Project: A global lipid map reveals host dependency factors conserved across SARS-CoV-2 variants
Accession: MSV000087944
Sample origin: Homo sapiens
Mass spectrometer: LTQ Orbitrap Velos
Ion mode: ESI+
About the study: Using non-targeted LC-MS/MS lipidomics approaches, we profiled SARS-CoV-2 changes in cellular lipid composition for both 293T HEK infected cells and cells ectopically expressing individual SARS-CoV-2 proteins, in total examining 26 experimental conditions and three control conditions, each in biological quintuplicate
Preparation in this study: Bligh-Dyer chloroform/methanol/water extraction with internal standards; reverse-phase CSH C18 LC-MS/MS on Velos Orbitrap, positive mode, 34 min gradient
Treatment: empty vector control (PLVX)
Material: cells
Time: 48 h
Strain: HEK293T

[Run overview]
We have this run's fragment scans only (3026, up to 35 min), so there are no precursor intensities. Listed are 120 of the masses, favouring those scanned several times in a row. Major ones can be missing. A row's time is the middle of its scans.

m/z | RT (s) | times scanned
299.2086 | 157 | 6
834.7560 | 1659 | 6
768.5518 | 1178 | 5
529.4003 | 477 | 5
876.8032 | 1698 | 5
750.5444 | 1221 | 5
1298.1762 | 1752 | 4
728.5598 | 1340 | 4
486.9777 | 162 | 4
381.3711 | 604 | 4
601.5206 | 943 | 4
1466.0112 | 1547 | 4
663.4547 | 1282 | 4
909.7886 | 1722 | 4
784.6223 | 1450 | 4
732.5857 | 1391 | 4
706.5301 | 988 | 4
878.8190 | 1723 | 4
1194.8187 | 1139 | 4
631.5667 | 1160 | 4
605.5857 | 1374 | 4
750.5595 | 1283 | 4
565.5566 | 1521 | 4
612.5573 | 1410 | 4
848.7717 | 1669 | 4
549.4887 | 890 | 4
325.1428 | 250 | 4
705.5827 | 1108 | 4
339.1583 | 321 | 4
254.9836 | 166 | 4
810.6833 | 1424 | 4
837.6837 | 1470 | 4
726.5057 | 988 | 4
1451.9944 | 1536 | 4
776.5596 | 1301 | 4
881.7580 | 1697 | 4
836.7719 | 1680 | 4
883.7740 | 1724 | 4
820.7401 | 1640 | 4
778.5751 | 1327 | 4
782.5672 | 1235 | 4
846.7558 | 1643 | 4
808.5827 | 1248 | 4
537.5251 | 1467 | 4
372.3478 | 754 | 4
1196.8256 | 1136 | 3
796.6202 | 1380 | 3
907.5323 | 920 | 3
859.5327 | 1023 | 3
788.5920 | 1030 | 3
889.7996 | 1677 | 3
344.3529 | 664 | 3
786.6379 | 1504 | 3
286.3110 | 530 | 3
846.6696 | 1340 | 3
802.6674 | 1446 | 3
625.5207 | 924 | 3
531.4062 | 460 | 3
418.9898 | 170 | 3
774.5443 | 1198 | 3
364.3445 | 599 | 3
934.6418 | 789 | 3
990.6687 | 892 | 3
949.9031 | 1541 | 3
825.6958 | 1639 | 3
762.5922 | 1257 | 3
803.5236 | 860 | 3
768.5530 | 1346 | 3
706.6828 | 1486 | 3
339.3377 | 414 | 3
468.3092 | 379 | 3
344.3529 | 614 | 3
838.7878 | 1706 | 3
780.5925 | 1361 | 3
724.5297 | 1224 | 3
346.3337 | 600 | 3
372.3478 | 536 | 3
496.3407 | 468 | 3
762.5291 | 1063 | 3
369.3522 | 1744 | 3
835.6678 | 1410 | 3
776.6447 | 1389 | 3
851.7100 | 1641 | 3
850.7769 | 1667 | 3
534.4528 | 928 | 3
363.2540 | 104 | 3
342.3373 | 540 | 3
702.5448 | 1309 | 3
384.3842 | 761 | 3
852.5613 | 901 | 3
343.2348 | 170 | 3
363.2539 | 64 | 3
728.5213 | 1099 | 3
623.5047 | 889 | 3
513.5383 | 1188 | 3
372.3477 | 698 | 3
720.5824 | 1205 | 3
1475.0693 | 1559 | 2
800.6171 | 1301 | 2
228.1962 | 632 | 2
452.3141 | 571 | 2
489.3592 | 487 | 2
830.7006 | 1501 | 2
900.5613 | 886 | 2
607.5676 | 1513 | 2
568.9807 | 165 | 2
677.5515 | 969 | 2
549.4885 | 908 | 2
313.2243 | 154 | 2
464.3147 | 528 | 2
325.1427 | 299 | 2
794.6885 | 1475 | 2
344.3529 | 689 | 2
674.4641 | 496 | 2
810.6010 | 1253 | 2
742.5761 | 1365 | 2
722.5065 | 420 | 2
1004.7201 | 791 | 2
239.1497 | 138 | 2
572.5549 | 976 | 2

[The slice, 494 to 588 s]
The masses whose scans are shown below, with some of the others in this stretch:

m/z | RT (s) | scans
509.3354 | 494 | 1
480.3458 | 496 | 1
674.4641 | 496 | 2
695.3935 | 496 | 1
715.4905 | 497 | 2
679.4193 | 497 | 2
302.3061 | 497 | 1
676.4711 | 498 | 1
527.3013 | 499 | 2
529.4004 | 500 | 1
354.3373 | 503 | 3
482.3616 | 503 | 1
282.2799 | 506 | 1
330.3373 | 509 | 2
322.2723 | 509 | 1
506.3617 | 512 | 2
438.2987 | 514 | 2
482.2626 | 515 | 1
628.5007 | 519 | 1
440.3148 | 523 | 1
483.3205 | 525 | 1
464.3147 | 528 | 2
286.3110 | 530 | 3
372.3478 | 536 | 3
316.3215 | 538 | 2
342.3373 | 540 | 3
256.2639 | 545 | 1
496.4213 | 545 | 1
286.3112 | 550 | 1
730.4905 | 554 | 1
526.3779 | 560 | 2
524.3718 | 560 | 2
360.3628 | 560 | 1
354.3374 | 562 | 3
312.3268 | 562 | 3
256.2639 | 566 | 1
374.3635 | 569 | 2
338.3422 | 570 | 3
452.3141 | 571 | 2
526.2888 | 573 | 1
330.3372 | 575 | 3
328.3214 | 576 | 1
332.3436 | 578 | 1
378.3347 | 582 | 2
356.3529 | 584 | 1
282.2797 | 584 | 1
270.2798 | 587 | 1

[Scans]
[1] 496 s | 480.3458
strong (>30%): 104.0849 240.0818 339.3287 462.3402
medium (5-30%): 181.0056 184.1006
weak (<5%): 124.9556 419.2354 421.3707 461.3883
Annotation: Composition C24H51NO6P+; not identified further. A better scan would help confirm this.

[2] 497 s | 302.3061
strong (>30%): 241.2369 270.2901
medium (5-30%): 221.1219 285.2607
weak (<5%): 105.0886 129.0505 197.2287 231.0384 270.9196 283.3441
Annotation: Tentative composition C18H40NO2+.

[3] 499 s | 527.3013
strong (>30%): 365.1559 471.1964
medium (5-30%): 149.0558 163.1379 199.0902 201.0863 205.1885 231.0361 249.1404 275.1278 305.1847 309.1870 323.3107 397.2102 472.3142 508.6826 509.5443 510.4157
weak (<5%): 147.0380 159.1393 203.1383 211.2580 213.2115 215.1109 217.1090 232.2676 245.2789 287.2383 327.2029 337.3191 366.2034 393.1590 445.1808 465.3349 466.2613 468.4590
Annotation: Tentative composition C31H43O7+. A better scan would help confirm this. Much of the strong signal is not assigned to this ion.

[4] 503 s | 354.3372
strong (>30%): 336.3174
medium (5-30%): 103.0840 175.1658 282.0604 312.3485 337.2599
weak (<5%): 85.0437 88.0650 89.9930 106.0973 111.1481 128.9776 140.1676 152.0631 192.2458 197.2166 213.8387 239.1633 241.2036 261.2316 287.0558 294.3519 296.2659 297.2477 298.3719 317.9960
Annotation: Tentative composition C22H44NO2+. Much of the strong signal is not assigned to this ion.

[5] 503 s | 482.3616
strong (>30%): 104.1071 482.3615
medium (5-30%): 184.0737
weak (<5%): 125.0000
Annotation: Probably LPC O-16:0, C24H52NO6P, as [M+H]+.
Fragment ions: 104.1071 C5H14NO+; 184.0737 C5H15NO4P+; 482.3615 precursor

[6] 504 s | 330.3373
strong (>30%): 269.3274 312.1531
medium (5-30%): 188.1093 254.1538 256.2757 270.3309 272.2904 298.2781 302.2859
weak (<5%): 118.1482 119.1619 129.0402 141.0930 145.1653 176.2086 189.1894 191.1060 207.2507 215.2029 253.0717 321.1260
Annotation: Composition C20H44NO2+; not identified further. A better scan would help confirm this. Much of the strong signal is not assigned to this ion.

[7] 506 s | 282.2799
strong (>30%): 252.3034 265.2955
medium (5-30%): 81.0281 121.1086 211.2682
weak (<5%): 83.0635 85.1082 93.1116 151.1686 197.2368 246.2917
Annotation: Tentative composition C18H36NO+. A better scan would help confirm this. Much of the strong signal is not assigned to this ion.

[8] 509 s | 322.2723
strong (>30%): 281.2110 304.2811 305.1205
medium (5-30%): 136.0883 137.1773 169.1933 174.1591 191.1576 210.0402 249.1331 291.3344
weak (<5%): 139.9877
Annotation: Composition C18H37NNaO2+; not identified further. Another ion of the same compound would help confirm this. Much of the strong signal is not assigned to this ion.

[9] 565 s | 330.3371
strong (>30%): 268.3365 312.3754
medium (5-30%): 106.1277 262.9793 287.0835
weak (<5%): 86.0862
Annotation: Tentative composition C20H44NO2+. Much of the strong signal is not assigned to this ion.

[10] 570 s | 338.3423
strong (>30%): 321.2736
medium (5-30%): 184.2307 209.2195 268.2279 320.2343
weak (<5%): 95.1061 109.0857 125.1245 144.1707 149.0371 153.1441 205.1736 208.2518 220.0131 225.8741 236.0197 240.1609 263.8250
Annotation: Composition C22H44NO+; not identified further. A better scan would help confirm this. Much of the strong signal is not assigned to this ion.

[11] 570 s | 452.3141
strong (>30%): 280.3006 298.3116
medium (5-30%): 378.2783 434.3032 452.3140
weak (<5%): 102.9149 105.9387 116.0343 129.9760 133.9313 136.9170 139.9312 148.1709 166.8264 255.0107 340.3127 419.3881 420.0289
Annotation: A weak lead: LPE O-17:1, C22H46NO6P, [M+H]+.
Fragment ions: 280.3006 C19H38N+; 298.3116 C19H40NO+; 378.2783 C19H41NO4P+ loss of C3H6O2; 434.3032 C22H45NO5P+ loss of H2O; 452.3140 precursor

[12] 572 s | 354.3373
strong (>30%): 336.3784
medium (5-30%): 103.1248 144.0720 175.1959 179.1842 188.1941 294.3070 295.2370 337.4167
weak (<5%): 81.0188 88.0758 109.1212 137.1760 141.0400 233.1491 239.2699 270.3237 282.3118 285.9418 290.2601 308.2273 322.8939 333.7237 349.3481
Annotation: Tentative composition C22H44NO2+. A better scan would help confirm this. Much of the strong signal is not assigned to this ion.

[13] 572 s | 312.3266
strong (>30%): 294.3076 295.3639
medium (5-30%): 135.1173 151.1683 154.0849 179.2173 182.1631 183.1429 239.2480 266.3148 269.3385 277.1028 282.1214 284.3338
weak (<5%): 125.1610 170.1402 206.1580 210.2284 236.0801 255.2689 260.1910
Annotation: Tentative composition C20H42NO+. A better scan would help confirm this. Much of the strong signal is not assigned to this ion.

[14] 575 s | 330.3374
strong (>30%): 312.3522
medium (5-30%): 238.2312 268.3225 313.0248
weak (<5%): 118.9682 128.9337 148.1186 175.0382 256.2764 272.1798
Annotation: Tentative composition C20H44NO2+. Much of the strong signal is not assigned to this ion.

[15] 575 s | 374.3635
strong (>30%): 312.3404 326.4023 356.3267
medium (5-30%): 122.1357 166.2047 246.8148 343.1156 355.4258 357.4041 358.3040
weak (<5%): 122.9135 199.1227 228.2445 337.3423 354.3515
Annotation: Tentative composition C22H48NO3+. A better scan would help confirm this.

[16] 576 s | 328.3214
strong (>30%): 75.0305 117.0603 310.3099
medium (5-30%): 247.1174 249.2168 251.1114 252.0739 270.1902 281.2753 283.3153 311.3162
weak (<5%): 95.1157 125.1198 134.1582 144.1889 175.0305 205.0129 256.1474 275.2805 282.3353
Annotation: Composition C20H42NO2+; not identified further.

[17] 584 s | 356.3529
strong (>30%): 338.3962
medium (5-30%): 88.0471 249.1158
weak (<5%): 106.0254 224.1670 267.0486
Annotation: Tentative composition C22H46NO2+. Much of the strong signal is not assigned to this ion.

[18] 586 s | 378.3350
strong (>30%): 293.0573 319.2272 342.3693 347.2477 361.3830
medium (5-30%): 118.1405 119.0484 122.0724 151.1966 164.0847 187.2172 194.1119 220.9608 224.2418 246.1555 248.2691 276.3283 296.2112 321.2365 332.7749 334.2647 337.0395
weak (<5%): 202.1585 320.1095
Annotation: Composition C22H45NNaO2+; not identified further. Another ion of the same compound would help confirm this. Much of the strong signal is not assigned to this ion.

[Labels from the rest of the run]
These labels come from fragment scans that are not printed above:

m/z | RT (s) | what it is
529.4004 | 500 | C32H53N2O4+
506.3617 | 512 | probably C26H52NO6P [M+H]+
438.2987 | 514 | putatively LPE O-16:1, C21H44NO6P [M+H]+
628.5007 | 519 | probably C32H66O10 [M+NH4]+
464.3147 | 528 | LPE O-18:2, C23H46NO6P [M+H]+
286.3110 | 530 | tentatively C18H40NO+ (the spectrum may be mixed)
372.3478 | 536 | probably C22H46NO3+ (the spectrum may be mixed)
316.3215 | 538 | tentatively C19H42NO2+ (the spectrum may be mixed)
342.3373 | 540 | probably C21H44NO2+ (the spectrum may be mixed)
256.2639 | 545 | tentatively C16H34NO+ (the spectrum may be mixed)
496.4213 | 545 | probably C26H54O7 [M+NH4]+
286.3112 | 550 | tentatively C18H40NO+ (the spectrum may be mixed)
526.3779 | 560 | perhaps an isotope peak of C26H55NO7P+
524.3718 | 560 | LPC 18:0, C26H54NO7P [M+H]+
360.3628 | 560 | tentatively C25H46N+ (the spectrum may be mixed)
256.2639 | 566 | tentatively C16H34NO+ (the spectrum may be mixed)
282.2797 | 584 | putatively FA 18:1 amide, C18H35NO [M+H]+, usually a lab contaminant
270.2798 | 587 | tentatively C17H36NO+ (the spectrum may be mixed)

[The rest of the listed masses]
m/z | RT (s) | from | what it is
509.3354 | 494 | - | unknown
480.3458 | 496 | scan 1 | probably C24H51NO6P+
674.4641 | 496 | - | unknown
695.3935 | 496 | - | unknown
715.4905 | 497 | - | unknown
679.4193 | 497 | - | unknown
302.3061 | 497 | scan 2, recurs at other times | tentatively C18H40NO2+ (perhaps background, or a peak's tail)
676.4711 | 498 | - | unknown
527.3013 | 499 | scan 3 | tentatively C31H43O7+ (the spectrum may be mixed)
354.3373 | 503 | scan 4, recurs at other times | tentatively C22H44NO2+ (the spectrum may be mixed) (perhaps background, or a peak's tail)
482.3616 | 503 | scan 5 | likely LPC O-16:0, C24H52NO6P [M+H]+
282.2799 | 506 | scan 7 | tentatively C18H36NO+ (the spectrum may be mixed)
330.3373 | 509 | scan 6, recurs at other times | probably C20H44NO2+ (the spectrum may be mixed) (perhaps background, or a peak's tail)
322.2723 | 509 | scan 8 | probably C18H37NNaO2+ (the spectrum may be mixed)
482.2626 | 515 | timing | probably [M+2Na-H]+ of the molecule that gives 438.2987 (putatively LPE O-16:1)
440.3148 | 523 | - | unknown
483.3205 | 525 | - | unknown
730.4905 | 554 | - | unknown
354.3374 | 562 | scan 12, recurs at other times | tentatively C22H44NO2+ (the spectrum may be mixed) (perhaps background, or a peak's tail)
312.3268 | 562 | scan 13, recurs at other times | tentatively C20H42NO+ (the spectrum may be mixed) (perhaps background, or a peak's tail)
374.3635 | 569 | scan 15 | tentatively C22H48NO3+
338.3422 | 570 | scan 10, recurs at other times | probably C22H44NO+ (the spectrum may be mixed) (perhaps background, or a peak's tail)
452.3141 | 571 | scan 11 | tentatively LPE O-17:1, C22H46NO6P [M+H]+
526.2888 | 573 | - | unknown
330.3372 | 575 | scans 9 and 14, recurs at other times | tentatively C20H44NO2+ (the spectrum may be mixed) (perhaps background, or a peak's tail)
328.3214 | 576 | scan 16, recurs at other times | probably C20H42NO2+ (perhaps background, or a peak's tail)
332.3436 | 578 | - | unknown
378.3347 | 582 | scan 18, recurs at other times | probably C22H45NNaO2+ (the spectrum may be mixed) (perhaps background, or a peak's tail)
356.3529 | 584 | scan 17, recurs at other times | tentatively C22H46NO2+ (the spectrum may be mixed) (perhaps background, or a peak's tail)

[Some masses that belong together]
- At 514 s, 2 masses probably come from one molecule, putatively LPE O-16:1 (C21H44NO6P): 438.2987 [M+H]+ and 482.2626 [M+2Na-H]+.